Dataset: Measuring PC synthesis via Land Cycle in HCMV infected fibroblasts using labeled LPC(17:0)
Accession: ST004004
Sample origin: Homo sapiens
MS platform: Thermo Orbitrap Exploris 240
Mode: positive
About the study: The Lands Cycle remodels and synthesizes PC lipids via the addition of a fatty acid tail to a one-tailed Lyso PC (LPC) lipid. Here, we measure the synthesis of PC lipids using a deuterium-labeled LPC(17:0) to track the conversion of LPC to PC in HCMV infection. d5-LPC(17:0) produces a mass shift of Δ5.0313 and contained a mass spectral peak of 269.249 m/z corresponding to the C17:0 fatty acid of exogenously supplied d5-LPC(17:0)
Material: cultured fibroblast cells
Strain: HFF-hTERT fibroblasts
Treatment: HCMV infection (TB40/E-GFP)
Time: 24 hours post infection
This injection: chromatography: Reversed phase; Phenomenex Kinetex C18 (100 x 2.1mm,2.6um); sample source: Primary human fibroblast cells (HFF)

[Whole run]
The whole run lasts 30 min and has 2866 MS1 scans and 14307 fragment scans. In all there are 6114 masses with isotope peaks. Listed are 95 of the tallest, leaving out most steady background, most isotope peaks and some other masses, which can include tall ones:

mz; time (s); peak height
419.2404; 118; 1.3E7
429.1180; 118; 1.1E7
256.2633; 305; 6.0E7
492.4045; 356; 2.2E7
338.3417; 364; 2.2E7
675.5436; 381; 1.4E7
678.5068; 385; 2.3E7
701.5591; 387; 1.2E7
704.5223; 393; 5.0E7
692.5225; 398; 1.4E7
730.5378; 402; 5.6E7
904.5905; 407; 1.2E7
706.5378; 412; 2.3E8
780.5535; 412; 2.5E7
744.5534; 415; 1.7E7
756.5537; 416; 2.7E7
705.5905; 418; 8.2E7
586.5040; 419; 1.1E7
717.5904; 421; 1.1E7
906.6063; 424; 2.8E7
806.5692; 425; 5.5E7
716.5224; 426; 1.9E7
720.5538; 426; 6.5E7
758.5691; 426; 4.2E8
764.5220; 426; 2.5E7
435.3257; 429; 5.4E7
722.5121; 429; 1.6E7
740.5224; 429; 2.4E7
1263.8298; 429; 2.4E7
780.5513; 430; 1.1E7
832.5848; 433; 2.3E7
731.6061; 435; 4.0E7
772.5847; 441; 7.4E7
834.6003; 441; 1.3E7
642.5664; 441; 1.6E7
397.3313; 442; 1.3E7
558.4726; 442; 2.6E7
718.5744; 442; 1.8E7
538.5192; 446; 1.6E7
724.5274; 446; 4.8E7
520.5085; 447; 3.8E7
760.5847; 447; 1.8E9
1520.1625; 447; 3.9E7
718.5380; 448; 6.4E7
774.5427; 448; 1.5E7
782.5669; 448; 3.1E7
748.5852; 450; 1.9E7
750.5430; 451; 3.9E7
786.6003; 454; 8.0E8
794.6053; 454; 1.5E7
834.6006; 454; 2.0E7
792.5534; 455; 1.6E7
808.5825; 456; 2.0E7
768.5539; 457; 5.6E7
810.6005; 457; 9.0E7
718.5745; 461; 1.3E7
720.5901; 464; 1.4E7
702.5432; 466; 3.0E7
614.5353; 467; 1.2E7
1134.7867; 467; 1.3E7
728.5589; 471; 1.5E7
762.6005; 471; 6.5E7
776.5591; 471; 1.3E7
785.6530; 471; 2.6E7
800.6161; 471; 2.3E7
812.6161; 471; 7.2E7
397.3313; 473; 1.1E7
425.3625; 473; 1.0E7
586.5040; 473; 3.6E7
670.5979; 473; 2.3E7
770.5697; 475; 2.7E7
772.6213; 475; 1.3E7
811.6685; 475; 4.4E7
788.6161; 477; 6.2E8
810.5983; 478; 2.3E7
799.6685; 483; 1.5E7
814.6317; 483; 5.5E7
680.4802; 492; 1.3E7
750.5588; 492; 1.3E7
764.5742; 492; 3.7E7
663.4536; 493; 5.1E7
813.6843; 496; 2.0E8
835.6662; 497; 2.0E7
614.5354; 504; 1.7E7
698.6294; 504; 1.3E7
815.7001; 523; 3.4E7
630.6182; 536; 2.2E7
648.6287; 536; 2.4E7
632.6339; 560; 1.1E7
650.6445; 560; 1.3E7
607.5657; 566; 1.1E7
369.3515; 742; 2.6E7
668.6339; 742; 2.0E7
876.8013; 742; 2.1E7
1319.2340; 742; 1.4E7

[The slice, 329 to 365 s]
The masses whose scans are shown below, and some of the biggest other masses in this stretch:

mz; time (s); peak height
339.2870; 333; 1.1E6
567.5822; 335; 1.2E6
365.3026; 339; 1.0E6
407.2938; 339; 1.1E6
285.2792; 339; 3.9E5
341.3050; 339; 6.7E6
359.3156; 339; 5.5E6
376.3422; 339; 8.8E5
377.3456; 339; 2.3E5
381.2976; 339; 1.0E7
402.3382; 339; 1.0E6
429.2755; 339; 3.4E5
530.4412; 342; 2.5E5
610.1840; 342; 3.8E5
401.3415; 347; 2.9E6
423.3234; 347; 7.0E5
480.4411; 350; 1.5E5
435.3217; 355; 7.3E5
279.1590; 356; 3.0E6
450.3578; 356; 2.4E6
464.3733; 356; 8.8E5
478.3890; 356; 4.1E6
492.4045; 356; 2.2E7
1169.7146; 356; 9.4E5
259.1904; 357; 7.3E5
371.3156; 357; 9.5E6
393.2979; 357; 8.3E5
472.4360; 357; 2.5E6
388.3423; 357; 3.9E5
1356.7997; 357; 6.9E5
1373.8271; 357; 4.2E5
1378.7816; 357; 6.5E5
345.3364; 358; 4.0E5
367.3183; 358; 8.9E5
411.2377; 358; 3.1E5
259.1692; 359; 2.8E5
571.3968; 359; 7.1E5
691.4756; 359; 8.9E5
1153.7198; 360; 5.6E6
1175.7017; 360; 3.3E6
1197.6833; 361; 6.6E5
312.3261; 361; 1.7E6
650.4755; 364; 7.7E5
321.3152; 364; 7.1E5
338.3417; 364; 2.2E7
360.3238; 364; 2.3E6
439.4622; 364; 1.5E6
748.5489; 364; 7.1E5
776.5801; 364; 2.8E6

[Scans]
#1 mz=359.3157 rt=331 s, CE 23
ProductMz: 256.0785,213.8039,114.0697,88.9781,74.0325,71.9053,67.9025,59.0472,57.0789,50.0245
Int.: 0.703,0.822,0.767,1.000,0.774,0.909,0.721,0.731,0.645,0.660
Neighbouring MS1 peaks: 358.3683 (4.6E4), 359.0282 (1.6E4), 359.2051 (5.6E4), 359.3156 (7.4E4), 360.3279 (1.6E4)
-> Ion formula probably C21H43O4+. This scan alone may not settle the call. Much of the strong signal is not assigned to this ion.

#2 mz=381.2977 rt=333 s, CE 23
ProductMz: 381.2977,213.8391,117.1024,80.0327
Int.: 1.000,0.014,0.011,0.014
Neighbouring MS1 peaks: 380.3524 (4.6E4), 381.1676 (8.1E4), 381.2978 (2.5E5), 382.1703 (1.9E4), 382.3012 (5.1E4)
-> Ion formula probably C21H42NaO4+. Another ion of the same compound would help confirm this.

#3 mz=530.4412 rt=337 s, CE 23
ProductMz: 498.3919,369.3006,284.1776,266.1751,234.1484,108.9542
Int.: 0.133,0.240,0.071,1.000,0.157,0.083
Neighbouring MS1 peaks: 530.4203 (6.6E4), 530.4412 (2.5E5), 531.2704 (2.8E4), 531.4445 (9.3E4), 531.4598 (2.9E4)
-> Ion formula probably C30H60NO6+.
Assigned peaks:
- 369.3006: C22H41O4+
- 266.1751: C15H24NO3+
- 234.1484: C14H20NO2+

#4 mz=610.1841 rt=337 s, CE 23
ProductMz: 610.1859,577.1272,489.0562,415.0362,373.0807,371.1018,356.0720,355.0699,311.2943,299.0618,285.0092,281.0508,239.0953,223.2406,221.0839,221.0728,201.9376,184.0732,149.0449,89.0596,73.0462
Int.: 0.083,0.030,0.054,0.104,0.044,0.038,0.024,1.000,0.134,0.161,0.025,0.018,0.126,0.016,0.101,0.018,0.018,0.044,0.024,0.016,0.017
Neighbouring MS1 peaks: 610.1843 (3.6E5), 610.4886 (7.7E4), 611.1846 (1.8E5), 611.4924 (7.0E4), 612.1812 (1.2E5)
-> Likely siloxane background ion.

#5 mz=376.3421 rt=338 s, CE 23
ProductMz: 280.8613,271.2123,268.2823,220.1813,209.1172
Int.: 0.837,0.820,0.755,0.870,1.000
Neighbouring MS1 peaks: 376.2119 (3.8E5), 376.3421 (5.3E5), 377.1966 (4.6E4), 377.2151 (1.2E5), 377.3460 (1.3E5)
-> Comes out with scan 2, and the two masses fit one molecule, C21H42O4, as [M+Na]+ there and [M+NH4]+ here. The ion is then C21H46NO4+.

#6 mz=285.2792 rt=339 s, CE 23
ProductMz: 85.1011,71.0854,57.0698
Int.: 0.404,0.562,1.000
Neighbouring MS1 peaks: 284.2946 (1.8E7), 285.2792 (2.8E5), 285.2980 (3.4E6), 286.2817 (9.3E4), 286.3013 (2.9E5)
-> Ion formula probably C18H37O2+. The spectrum may be mixed.
Candidates for C18H36O2 [M+H]+, with the chance of each:
- stearic acid, CCCCCCCCCCCCCCCCCC(=O)O 15%
- Palmityl acetate, CCCCCCCCCCCCCCCCOC(C)=O 8%
- not listed 77%
Assigned peaks:
- 85.1011: C6H13+
- 71.0854: C5H11+
- 57.0698: C4H9+

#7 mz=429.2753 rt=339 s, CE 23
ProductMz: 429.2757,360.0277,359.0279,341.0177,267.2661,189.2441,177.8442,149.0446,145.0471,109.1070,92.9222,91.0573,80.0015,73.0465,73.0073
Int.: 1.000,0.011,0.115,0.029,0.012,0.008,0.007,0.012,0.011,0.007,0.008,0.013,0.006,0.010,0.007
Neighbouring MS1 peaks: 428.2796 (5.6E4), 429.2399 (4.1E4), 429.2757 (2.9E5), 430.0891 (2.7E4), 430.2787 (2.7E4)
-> Likely siloxane background ion.

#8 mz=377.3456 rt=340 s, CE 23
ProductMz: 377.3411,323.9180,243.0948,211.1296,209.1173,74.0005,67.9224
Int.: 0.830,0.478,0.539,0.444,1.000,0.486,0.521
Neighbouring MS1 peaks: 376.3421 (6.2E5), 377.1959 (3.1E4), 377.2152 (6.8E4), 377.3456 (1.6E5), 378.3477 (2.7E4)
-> Ion formula probably C21H46NO4+. What was isolated is the M+1 isotope of that ion.

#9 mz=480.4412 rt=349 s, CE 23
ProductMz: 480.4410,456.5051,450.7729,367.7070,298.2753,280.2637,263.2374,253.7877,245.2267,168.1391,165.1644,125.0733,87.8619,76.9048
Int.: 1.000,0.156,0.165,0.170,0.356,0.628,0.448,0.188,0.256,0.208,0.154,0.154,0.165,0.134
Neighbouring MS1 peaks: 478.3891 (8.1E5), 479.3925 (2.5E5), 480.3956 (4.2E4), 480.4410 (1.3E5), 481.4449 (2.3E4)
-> Ion formula probably C30H58NO3+.
Assigned peaks:
- 480.4410: precursor
- 280.2637: C18H34NO+
- 263.2374: C18H31O+
- 245.2267: C18H29+
- 168.1391: C10H18NO+
- 165.1644: C12H21+

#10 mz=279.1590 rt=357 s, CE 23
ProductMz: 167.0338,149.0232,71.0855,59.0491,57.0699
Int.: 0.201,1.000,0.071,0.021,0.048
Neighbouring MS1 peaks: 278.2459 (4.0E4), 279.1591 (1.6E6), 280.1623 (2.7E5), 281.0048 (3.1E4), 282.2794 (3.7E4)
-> [M+H]+ of C16H22O4; a weak lead is MEHP, CCCCC(CC)COC(=O)c1ccccc1C(=O)O or something close to it. Likely class: Benzene and substituted derivatives.
Candidates for C16H22O4 [M+H]+, with the chance of each:
- MEHP, CCCCC(CC)COC(=O)c1ccccc1C(=O)O 33%
- Octyl hydrogen phthalate, CCCCCCCCOC(=O)c1ccccc1C(=O)O 4%
- not listed 63%
Assigned peaks:
- 167.0338: C8H7O4+
- 149.0232: C8H5O3+
- 71.0855: C5H11+
- 57.0699: C4H9+

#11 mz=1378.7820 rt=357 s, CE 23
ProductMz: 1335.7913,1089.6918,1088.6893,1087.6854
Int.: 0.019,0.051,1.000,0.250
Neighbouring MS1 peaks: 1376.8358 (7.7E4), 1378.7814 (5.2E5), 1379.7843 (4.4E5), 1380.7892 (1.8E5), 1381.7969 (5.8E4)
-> C65H117N3NaO26+; most likely C65H117N3O26 as [M+Na]+. No structure assigned. This scan alone may not settle the call.
Candidates for C65H117N3O26 [M+Na]+, with the chance of each:
- GM2 d18:1/16:0, CCCCCCCCCCCCCC=CC(O)C(COC1OC(CO)C(OC2OC(CO)C(OC3OC(CO)C(O)C(O)C3NC(C)=O)C(OC3(C(=O)O)CC(O)C(NC(C)=O)C(C(O)C(O)CO)O3)C2O)C(O)C1O)NC(=O)CCCCCCCCCCCCCCC 33%
- GM2 d20:0/14:1, CCCCC=CCCCCCCCC(=O)NC(COC1OC(CO)C(OC2OC(CO)C(OC3OC(CO)C(O)C(O)C3NC(C)=O)C(OC3(C(=O)O)CC(O)C(NC(C)=O)C(C(O)C(O)CO)O3)C2O)C(O)C1O)C(O)CCCCCCCCCCCCCCCCC 11%
- CCCCCCCCCCCCCC=CC(O)C(COC1OC(CO)C(OC2OC(CO)C(OC3OC(COC4(C(=O)O)CC(O)C(NC(C)=O)C(C(O)C(O)CO)O4)C(O)C(O)C3NC(C)=O)C(O)C2O)C(O)C1O)NC(=O)CCCCCCCCCCCCCCC 4%
- not listed 52%

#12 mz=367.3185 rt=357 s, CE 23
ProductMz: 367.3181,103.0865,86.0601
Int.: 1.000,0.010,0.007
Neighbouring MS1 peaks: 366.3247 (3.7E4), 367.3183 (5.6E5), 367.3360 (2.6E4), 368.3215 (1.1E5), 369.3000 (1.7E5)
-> Ion formula probably C21H44NaO3+. Another ion of the same compound would help confirm this.

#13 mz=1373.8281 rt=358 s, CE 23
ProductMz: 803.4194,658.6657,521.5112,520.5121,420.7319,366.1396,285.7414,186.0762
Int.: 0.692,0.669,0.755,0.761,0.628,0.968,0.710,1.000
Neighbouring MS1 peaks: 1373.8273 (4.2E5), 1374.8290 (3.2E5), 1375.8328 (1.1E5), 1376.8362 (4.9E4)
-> Comes out with scan 11, and the two masses fit one molecule, C65H117N3O26, as [M+Na]+ there and [M+NH4]+ here. That would make the ion C65H121N4O26+.

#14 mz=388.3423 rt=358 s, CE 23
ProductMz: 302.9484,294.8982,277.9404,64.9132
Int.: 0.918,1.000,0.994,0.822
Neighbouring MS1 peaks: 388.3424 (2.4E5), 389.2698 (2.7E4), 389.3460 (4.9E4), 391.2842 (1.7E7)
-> Ion formula probably C22H46NO4+. Much of the strong signal is not assigned to this ion.

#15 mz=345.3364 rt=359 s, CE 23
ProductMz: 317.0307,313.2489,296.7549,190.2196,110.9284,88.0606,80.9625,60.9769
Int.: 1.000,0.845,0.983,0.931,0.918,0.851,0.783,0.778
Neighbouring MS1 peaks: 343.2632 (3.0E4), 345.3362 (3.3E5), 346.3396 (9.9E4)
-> Ion formula probably C21H45O3+. Much of the strong signal is not assigned to this ion.

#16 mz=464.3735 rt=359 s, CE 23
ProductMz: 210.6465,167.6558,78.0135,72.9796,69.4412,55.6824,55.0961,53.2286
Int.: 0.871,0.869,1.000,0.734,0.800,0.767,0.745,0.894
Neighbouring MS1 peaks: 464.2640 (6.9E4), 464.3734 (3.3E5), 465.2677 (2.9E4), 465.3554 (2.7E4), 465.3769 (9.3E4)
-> Ion formula probably C28H50NO4+. This scan alone may not settle the call. Much of the strong signal is not assigned to this ion.

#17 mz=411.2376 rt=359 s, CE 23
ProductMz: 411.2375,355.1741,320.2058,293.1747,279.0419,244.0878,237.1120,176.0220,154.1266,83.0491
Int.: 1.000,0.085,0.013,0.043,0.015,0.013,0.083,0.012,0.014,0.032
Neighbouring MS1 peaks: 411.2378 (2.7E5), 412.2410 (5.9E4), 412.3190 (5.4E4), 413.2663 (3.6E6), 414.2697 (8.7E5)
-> Neutral losses: C4H8 to 355.1741. Formula candidates: C22H35O7+ 0.76. If right, neutral C22H34O7, [M+H]+. Under C22H35O7+: assigned ions: 355.1741 C18H27O7+, 293.1747 C17H25O4+, 237.1120 C13H17O4+, 83.0491 C5H7O+. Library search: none.

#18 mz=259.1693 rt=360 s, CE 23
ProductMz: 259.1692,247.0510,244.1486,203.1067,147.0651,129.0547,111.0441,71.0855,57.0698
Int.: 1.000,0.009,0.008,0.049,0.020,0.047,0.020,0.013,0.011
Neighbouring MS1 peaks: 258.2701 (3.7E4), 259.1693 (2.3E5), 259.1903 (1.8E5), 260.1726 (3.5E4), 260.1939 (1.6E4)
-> Neutral losses: C4H8 to 203.1067. No confident formula. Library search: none.

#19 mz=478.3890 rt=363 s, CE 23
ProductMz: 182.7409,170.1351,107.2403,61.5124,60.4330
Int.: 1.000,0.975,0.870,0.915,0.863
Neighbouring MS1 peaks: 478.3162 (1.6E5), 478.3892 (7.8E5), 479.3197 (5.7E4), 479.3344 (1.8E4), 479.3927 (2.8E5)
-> Ion formula probably C29H52NO4+. This scan alone may not settle the call. Much of the strong signal is not assigned to this ion.

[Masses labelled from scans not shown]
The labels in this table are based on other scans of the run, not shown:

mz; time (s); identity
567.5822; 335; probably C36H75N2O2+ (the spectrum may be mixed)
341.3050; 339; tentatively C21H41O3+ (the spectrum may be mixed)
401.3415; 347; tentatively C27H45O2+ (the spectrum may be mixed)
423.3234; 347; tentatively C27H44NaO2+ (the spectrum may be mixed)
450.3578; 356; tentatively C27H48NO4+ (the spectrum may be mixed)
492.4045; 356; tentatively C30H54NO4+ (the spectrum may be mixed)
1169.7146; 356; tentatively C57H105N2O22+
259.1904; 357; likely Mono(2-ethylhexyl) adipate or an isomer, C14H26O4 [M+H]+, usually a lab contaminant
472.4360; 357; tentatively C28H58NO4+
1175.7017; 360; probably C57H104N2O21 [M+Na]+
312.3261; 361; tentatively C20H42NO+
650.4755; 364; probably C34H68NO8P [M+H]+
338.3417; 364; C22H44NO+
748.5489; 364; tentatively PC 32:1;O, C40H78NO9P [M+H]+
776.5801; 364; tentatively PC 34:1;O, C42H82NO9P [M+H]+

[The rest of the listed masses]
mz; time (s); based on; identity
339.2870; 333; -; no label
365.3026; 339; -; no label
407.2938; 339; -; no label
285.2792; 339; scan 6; tentatively C18H37O2+ (the spectrum may be mixed)
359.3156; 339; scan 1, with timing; probably [M+H]+ of the molecule that gives 381.2976 (tentatively C21H42O4)
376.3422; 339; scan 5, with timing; probably [M+NH4]+ of the molecule that gives 381.2976 (tentatively C21H42O4)
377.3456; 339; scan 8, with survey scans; probably an isotope peak of 376.3422
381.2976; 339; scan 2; tentatively C21H42NaO4+, which with 359.3156 and 376.3422 fits [M+Na]+ of C21H42O4
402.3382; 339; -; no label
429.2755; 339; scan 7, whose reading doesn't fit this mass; no label
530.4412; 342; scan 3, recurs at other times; tentatively C30H60NO6+ (perhaps background, or a peak's tail)
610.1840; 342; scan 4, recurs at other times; probably a siloxane background ion (perhaps background, or a peak's tail)
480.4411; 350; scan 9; tentatively C30H58NO3+
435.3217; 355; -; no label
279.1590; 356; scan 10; tentatively MEHP or an isomer, C16H22O4 [M+H]+, usually a lab contaminant
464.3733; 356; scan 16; tentatively C28H50NO4+ (the spectrum may be mixed)
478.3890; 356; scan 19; tentatively C29H52NO4+ (the spectrum may be mixed)
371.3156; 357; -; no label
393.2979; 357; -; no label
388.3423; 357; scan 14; tentatively C22H46NO4+ (the spectrum may be mixed)
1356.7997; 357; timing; probably [M+H]+ of the molecule that gives 1378.7816 (C65H117N3O26)
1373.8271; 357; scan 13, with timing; probably [M+NH4]+ of the molecule that gives 1378.7816 (C65H117N3O26)
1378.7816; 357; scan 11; probably C65H117N3O26 [M+Na]+
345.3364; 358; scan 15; tentatively C21H45O3+ (the spectrum may be mixed)
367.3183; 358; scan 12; tentatively C21H44NaO3+
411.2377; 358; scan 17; no label
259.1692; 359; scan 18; no label
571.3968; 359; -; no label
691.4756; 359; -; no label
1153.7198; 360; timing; probably [M+H]+ of the molecule that gives 1175.7017 (C57H104N2O21)
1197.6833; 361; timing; probably [M+2Na-H]+ of the molecule that gives 1175.7017 (C57H104N2O21)
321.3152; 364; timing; probably [M+H-NH3]+ of the molecule that gives 338.3417 (C22H43NO)
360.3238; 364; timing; probably [M+Na]+ of the molecule that gives 338.3417 (C22H43NO)
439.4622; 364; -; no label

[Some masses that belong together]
- At 339 s, 3 masses probably come from one molecule, C21H42O4: 381.2976 [M+Na]+, 359.3156 [M+H]+ and 376.3422 [M+NH4]+.
- At 357 s, 3 masses probably come from one molecule, C65H117N3O26: 1378.7816 [M+Na]+, 1356.7997 [M+H]+ and 1373.8271 [M+NH4]+.
- At 360 s, 3 masses probably come from one molecule, C57H104N2O21: 1175.7017 [M+Na]+, 1153.7198 [M+H]+ and 1197.6833 [M+2Na-H]+.
- At 364 s, 3 masses probably come from one molecule, C22H43NO: 338.3417 [M+H]+, 360.3238 [M+Na]+ and 321.3152 [M+H-NH3]+.